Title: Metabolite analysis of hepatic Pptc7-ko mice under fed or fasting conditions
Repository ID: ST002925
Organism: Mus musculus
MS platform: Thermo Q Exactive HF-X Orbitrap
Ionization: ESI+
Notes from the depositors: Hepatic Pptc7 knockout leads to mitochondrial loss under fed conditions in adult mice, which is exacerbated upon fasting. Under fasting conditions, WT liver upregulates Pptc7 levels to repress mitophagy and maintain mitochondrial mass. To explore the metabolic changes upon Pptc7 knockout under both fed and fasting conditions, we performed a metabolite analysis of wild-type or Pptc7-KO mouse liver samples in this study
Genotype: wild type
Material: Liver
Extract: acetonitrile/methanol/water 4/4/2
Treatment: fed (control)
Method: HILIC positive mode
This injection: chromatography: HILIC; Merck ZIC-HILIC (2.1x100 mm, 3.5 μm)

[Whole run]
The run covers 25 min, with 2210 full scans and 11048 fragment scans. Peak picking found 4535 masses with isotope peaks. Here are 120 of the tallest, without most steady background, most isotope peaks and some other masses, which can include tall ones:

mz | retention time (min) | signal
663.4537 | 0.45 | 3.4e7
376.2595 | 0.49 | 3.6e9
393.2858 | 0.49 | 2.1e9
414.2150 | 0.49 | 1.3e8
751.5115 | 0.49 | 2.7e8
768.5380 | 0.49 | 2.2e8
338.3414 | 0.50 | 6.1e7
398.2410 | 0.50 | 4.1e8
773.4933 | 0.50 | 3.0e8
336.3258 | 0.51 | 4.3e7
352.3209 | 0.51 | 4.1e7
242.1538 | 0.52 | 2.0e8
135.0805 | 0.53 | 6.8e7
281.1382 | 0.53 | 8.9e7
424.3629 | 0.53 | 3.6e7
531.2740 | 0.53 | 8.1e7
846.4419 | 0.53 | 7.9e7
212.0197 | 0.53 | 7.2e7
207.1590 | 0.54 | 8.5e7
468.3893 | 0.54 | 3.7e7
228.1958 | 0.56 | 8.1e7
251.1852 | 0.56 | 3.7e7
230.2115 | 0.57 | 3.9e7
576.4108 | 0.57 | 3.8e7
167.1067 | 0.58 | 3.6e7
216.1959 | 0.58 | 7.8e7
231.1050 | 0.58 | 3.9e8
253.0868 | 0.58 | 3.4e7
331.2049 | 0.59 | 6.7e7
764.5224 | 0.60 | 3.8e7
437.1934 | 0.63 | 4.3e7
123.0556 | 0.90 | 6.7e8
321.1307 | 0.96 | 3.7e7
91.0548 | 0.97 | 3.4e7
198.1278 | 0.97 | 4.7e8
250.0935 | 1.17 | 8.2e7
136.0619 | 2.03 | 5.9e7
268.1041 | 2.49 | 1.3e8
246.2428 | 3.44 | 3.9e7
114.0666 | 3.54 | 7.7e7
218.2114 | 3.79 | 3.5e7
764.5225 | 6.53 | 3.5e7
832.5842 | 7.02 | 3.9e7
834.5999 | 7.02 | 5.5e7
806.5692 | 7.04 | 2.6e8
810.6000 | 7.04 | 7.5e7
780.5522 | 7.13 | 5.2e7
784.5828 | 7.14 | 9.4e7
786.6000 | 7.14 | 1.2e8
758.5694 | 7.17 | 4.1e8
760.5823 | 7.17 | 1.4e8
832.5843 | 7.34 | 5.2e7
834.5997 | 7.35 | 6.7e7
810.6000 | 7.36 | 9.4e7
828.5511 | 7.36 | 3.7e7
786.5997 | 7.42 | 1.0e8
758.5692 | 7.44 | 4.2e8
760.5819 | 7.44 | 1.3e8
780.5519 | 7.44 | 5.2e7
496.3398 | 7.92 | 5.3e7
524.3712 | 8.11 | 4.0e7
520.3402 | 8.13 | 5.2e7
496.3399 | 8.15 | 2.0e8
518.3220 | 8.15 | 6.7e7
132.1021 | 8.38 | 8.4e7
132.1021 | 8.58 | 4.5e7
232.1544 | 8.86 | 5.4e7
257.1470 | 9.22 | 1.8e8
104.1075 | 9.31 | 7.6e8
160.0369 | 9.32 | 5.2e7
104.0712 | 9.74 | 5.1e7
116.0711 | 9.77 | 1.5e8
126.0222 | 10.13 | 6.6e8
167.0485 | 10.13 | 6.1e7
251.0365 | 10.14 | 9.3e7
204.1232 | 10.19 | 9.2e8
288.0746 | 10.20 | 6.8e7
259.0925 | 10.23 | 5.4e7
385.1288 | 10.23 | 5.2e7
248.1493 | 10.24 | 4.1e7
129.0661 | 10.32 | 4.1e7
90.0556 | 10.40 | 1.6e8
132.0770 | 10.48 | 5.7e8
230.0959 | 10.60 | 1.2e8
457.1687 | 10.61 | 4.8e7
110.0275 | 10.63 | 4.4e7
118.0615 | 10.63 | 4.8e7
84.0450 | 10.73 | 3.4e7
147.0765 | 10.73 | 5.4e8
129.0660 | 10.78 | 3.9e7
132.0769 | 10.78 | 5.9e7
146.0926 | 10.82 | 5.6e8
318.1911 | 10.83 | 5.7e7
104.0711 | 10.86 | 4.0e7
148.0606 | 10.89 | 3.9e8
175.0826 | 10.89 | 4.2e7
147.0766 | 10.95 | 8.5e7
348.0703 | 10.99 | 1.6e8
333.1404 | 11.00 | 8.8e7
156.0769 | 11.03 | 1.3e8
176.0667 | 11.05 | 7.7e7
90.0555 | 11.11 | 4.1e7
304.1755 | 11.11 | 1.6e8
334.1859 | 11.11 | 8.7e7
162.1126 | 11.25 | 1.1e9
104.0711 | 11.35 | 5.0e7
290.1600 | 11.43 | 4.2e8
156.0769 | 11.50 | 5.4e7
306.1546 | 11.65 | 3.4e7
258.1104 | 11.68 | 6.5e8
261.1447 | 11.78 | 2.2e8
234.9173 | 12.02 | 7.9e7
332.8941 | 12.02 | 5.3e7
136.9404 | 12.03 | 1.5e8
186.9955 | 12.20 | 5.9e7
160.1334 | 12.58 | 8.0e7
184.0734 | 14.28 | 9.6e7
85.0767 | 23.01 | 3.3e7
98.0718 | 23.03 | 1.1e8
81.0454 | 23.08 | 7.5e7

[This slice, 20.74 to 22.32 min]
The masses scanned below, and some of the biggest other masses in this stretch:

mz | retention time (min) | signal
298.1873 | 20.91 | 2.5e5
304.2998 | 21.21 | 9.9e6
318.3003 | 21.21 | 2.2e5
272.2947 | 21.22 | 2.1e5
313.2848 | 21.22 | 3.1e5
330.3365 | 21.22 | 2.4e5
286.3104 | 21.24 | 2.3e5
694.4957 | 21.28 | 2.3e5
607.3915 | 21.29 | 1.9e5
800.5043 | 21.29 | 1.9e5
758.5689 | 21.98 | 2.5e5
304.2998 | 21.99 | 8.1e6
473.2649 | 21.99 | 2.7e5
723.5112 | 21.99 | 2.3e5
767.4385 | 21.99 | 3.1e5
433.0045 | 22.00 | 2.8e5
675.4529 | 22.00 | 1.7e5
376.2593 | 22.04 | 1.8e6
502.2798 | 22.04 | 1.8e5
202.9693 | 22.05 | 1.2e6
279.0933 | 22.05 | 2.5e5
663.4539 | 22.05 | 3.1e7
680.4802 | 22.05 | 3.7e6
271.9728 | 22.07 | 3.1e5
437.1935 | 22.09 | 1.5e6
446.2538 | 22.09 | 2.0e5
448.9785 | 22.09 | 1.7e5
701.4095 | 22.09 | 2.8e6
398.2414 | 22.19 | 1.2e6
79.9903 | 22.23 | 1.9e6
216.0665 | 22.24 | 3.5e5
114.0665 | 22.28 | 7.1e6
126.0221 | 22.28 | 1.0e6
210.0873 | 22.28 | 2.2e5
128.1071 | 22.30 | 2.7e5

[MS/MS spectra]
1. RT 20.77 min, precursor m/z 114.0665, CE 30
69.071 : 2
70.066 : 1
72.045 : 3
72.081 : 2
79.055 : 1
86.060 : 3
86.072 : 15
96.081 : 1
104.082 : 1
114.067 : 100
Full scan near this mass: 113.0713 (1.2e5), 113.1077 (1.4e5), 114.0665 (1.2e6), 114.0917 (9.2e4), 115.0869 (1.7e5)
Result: [M+H]+ of C4H7N3O; a weak lead is Creatinine, CN1CC(=O)NC1=N or something close to it. Likely class: Carboxylic acids and derivatives.
Structure candidates, most likely first:
- Creatinine, CN1CC(=O)NC1=N as [M+H]+ 0.37
- Creatine, CN(CC(=O)O)C(=N)N as [M+H-H2O]+ 0.07
- other 0.56
Assigned peaks:
- 114.067 = C4H8N3O+ precursor
- 86.072 = C3H8N3+ loss of CO
- 72.045 = C3H6NO+ loss of CH2N2

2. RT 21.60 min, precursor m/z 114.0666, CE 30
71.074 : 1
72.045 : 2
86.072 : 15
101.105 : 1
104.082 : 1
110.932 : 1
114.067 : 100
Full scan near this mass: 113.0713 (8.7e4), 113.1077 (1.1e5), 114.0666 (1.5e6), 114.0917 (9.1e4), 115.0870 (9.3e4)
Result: [M+H]+ of C4H7N3O; a weak lead is Creatinine, CN1CC(=O)NC1=N or something close to it. Likely class: Carboxylic acids and derivatives.
Structure candidates, most likely first:
- Creatinine, CN1CC(=O)NC1=N as [M+H]+ 0.37
- Creatine, CN(CC(=O)O)C(=N)N as [M+H-H2O]+ 0.07
- other 0.56
Assigned peaks:
- 114.067 = C4H8N3O+ precursor
- 86.072 = C3H8N3+ loss of CO
- 72.045 = C3H6NO+ loss of CH2N2

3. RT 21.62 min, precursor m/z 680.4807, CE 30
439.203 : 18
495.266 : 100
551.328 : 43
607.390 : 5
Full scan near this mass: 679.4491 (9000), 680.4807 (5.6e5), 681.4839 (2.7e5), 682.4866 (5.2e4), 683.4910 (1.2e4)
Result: [M+NH4]+ of C42H63O4P; a weak lead is Tris(2,4-di-tert-butylphenyl)phosphate, CC(C)(C)c1ccc(OP(=O)(Oc2ccc(C(C)(C)C)cc2C(C)(C)C)Oc2ccc(C(C)(C)C)cc2C(C)(C)C)c(C(C)(C)C)c1 or something close to it.
Structure candidates for C42H63O4P [M+NH4]+, most likely first:
- Tris(2,4-di-tert-butylphenyl)phosphate, CC(C)(C)c1ccc(OP(=O)(Oc2ccc(C(C)(C)C)cc2C(C)(C)C)Oc2ccc(C(C)(C)C)cc2C(C)(C)C)c(C(C)(C)C)c1 0.30
- tris(3,5-ditert-butylphenyl) phosphate, CC(C)(C)c1cc(OP(=O)(Oc2cc(C(C)(C)C)cc(C(C)(C)C)c2)Oc2cc(C(C)(C)C)cc(C(C)(C)C)c2)cc(C(C)(C)C)c1 0.03
- other 0.67
Assigned peaks:
- 551.328 = C34H48O4P+ loss of C8H19N
- 495.266 = C30H40O4P+ loss of C12H27N
- 439.203 = C26H32O4P+

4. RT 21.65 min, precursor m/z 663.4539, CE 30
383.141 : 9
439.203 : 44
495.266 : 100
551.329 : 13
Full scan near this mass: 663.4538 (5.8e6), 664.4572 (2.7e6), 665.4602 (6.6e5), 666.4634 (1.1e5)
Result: Likely Tris(2,4-di-tert-butylphenyl)phosphate, CC(C)(C)c1ccc(OP(=O)(Oc2ccc(C(C)(C)C)cc2C(C)(C)C)Oc2ccc(C(C)(C)C)cc2C(C)(C)C)c(C(C)(C)C)c1 or a close isomer (C42H63O4P, [M+H]+). Likely class: Organic phosphoric acids and derivatives.
Structure candidates for C42H63O4P [M+H]+, most likely first:
- Tris(2,4-di-tert-butylphenyl)phosphate, CC(C)(C)c1ccc(OP(=O)(Oc2ccc(C(C)(C)C)cc2C(C)(C)C)Oc2ccc(C(C)(C)C)cc2C(C)(C)C)c(C(C)(C)C)c1 0.43
- tris(3,5-ditert-butylphenyl) phosphate, CC(C)(C)c1cc(OP(=O)(Oc2cc(C(C)(C)C)cc(C(C)(C)C)c2)Oc2cc(C(C)(C)C)cc(C(C)(C)C)c2)cc(C(C)(C)C)c1 0.03
- other 0.54
Assigned peaks:
- 551.329 = C34H48O4P+ loss of C8H16
- 495.266 = C30H40O4P+ loss of C12H24
- 439.203 = C26H32O4P+
- 383.141 = C22H24O4P+

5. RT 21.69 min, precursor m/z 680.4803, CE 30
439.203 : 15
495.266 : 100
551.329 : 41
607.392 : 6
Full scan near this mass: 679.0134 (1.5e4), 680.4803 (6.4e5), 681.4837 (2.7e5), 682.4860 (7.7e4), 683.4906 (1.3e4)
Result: [M+NH4]+ of C42H63O4P; a weak lead is Tris(2,4-di-tert-butylphenyl)phosphate, CC(C)(C)c1ccc(OP(=O)(Oc2ccc(C(C)(C)C)cc2C(C)(C)C)Oc2ccc(C(C)(C)C)cc2C(C)(C)C)c(C(C)(C)C)c1 or something close to it. Likely class: Organic phosphoric acids and derivatives.
Structure candidates for C42H63O4P [M+NH4]+, most likely first:
- Tris(2,4-di-tert-butylphenyl)phosphate, CC(C)(C)c1ccc(OP(=O)(Oc2ccc(C(C)(C)C)cc2C(C)(C)C)Oc2ccc(C(C)(C)C)cc2C(C)(C)C)c(C(C)(C)C)c1 0.31
- other 0.69
Assigned peaks:
- 607.392 = C38H56O4P+ loss of C4H11N
- 551.329 = C34H48O4P+ loss of C8H19N
- 495.266 = C30H40O4P+ loss of C12H27N
- 439.203 = C26H32O4P+

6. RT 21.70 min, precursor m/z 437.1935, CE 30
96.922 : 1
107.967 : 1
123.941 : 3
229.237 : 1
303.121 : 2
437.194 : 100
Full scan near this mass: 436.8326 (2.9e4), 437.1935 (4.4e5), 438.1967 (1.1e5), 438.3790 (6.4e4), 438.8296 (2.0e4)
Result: Ion formula probably C24H30NaO6+. This scan alone may not settle the call.

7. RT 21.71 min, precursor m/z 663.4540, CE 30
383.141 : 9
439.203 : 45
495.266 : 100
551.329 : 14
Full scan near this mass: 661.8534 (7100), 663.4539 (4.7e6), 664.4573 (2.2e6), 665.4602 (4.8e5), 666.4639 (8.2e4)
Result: Likely Tris(2,4-di-tert-butylphenyl)phosphate, CC(C)(C)c1ccc(OP(=O)(Oc2ccc(C(C)(C)C)cc2C(C)(C)C)Oc2ccc(C(C)(C)C)cc2C(C)(C)C)c(C(C)(C)C)c1 or a close isomer (C42H63O4P, [M+H]+). Likely class: Organic phosphoric acids and derivatives.
Structure candidates for C42H63O4P [M+H]+, most likely first:
- Tris(2,4-di-tert-butylphenyl)phosphate, CC(C)(C)c1ccc(OP(=O)(Oc2ccc(C(C)(C)C)cc2C(C)(C)C)Oc2ccc(C(C)(C)C)cc2C(C)(C)C)c(C(C)(C)C)c1 0.43
- tris(3,5-ditert-butylphenyl) phosphate, CC(C)(C)c1cc(OP(=O)(Oc2cc(C(C)(C)C)cc(C(C)(C)C)c2)Oc2cc(C(C)(C)C)cc(C(C)(C)C)c2)cc(C(C)(C)C)c1 0.03
- other 0.54
Assigned peaks:
- 551.329 = C34H48O4P+ loss of C8H16
- 495.266 = C30H40O4P+ loss of C12H24
- 439.203 = C26H32O4P+
- 383.141 = C22H24O4P+

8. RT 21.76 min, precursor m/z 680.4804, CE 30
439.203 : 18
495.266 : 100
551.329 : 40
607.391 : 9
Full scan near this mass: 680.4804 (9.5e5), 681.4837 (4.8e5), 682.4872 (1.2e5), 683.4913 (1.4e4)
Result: [M+NH4]+ of C42H63O4P; a weak lead is Tris(2,4-di-tert-butylphenyl)phosphate, CC(C)(C)c1ccc(OP(=O)(Oc2ccc(C(C)(C)C)cc2C(C)(C)C)Oc2ccc(C(C)(C)C)cc2C(C)(C)C)c(C(C)(C)C)c1 or something close to it. Likely class: Organic phosphoric acids and derivatives.
Structure candidates for C42H63O4P [M+NH4]+, most likely first:
- Tris(2,4-di-tert-butylphenyl)phosphate, CC(C)(C)c1ccc(OP(=O)(Oc2ccc(C(C)(C)C)cc2C(C)(C)C)Oc2ccc(C(C)(C)C)cc2C(C)(C)C)c(C(C)(C)C)c1 0.31
- other 0.69
Assigned peaks:
- 607.391 = C38H56O4P+ loss of C4H11N
- 551.329 = C34H48O4P+ loss of C8H19N
- 495.266 = C30H40O4P+ loss of C12H27N
- 439.203 = C26H32O4P+

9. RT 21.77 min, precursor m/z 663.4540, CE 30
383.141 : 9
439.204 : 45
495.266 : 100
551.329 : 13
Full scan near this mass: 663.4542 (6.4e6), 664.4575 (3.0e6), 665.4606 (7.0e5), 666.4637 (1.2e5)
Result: Likely Tris(2,4-di-tert-butylphenyl)phosphate, CC(C)(C)c1ccc(OP(=O)(Oc2ccc(C(C)(C)C)cc2C(C)(C)C)Oc2ccc(C(C)(C)C)cc2C(C)(C)C)c(C(C)(C)C)c1 or a close isomer (C42H63O4P, [M+H]+). Likely class: Organic phosphoric acids and derivatives.
Structure candidates for C42H63O4P [M+H]+, most likely first:
- Tris(2,4-di-tert-butylphenyl)phosphate, CC(C)(C)c1ccc(OP(=O)(Oc2ccc(C(C)(C)C)cc2C(C)(C)C)Oc2ccc(C(C)(C)C)cc2C(C)(C)C)c(C(C)(C)C)c1 0.43
- tris(3,5-ditert-butylphenyl) phosphate, CC(C)(C)c1cc(OP(=O)(Oc2cc(C(C)(C)C)cc(C(C)(C)C)c2)Oc2cc(C(C)(C)C)cc(C(C)(C)C)c2)cc(C(C)(C)C)c1 0.03
- other 0.54
Assigned peaks:
- 551.329 = C34H48O4P+ loss of C8H16
- 495.266 = C30H40O4P+ loss of C12H24
- 439.204 = C26H32O4P+
- 383.141 = C22H24O4P+

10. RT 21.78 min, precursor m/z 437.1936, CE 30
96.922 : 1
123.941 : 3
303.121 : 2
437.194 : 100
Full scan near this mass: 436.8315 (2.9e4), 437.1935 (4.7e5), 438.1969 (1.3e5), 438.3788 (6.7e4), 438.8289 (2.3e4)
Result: Ion formula probably C24H30NaO6+. This scan alone may not settle the call.

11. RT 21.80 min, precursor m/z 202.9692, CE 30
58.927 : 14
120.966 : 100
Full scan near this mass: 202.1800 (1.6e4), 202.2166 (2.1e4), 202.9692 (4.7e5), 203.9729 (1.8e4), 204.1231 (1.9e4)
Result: Likely salt cluster ion: C2H6O6PNa2+. This scan alone may not settle the call.

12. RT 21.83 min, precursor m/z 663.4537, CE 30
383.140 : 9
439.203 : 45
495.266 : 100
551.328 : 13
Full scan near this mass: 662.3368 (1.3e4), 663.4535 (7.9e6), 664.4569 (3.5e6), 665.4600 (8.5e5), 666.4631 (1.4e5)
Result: Likely Tris(2,4-di-tert-butylphenyl)phosphate, CC(C)(C)c1ccc(OP(=O)(Oc2ccc(C(C)(C)C)cc2C(C)(C)C)Oc2ccc(C(C)(C)C)cc2C(C)(C)C)c(C(C)(C)C)c1 or a close isomer (C42H63O4P, [M+H]+). Likely class: Organic phosphoric acids and derivatives.
Structure candidates for C42H63O4P [M+H]+, most likely first:
- Tris(2,4-di-tert-butylphenyl)phosphate, CC(C)(C)c1ccc(OP(=O)(Oc2ccc(C(C)(C)C)cc2C(C)(C)C)Oc2ccc(C(C)(C)C)cc2C(C)(C)C)c(C(C)(C)C)c1 0.43
- tris(3,5-ditert-butylphenyl) phosphate, CC(C)(C)c1cc(OP(=O)(Oc2cc(C(C)(C)C)cc(C(C)(C)C)c2)Oc2cc(C(C)(C)C)cc(C(C)(C)C)c2)cc(C(C)(C)C)c1 0.03
- other 0.54
Assigned peaks:
- 551.328 = C34H48O4P+ loss of C8H16
- 495.266 = C30H40O4P+ loss of C12H24
- 439.203 = C26H32O4P+

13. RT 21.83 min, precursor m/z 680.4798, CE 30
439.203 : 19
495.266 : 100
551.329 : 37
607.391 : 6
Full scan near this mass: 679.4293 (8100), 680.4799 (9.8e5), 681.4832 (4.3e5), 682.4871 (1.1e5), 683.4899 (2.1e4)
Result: [M+NH4]+ of C42H63O4P; a weak lead is Tris(2,4-di-tert-butylphenyl)phosphate, CC(C)(C)c1ccc(OP(=O)(Oc2ccc(C(C)(C)C)cc2C(C)(C)C)Oc2ccc(C(C)(C)C)cc2C(C)(C)C)c(C(C)(C)C)c1 or something close to it.
Structure candidates for C42H63O4P [M+NH4]+, most likely first:
- Tris(2,4-di-tert-butylphenyl)phosphate, CC(C)(C)c1ccc(OP(=O)(Oc2ccc(C(C)(C)C)cc2C(C)(C)C)Oc2ccc(C(C)(C)C)cc2C(C)(C)C)c(C(C)(C)C)c1 0.31
- tris(3,5-ditert-butylphenyl) phosphate, CC(C)(C)c1cc(OP(=O)(Oc2cc(C(C)(C)C)cc(C(C)(C)C)c2)Oc2cc(C(C)(C)C)cc(C(C)(C)C)c2)cc(C(C)(C)C)c1 0.03
- other 0.66
Assigned peaks:
- 607.391 = C38H56O4P+ loss of C4H11N
- 551.329 = C34H48O4P+ loss of C8H19N
- 495.266 = C30H40O4P+ loss of C12H27N
- 439.203 = C26H32O4P+

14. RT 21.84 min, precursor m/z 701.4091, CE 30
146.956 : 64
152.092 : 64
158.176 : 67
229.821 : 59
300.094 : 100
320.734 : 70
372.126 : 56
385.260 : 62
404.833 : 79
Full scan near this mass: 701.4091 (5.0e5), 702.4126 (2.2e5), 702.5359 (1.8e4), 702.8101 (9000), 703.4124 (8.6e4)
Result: Ion formula C42H63KO4P+; adduct and structure open. Another ion of the same compound would help confirm this. Much of the strong signal is not assigned to this ion.

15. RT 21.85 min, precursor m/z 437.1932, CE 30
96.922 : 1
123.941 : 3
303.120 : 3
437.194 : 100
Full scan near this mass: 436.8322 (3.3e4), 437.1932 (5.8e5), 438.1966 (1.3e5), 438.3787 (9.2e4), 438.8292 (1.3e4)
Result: Ion formula probably C24H30NaO6+. This scan alone may not settle the call.

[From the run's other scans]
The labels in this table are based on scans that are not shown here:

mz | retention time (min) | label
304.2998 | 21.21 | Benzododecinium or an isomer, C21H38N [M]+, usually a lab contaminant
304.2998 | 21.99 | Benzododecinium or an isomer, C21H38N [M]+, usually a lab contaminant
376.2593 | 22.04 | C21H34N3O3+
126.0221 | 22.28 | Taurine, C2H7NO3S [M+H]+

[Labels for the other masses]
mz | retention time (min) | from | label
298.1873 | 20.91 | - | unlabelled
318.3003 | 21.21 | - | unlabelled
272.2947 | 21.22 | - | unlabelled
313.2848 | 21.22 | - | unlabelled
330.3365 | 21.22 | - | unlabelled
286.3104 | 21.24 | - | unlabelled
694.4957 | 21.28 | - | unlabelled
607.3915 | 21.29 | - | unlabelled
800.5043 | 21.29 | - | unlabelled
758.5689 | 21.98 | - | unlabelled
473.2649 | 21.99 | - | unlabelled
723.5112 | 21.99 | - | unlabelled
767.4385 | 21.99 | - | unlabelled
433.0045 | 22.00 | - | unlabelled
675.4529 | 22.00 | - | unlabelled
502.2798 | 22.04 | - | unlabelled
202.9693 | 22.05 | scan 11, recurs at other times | probably a salt cluster ion (perhaps background, or a peak's tail)
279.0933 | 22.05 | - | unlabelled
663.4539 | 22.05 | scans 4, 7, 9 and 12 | likely Tris(2,4-di-tert-butylphenyl)phosphate or an isomer, C42H63O4P [M+H]+, usually a lab contaminant
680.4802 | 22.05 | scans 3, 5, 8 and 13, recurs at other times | tentatively Tris(2,4-di-tert-butylphenyl)phosphate or an isomer, C42H63O4P [M+NH4]+, usually a lab contaminant (perhaps background, or a peak's tail)
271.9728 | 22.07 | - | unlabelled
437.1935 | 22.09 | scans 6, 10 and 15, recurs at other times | tentatively C24H30NaO6+ (perhaps background, or a peak's tail)
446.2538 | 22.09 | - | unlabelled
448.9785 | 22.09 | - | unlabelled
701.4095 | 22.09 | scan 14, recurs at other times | probably C42H63KO4P+ (the spectrum may be mixed) (perhaps background, or a peak's tail)
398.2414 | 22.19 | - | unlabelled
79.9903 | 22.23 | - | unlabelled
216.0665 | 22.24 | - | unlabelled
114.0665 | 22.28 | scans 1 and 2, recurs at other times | tentatively Creatinine or an isomer, C4H7N3O [M+H]+ (perhaps background, or a peak's tail)
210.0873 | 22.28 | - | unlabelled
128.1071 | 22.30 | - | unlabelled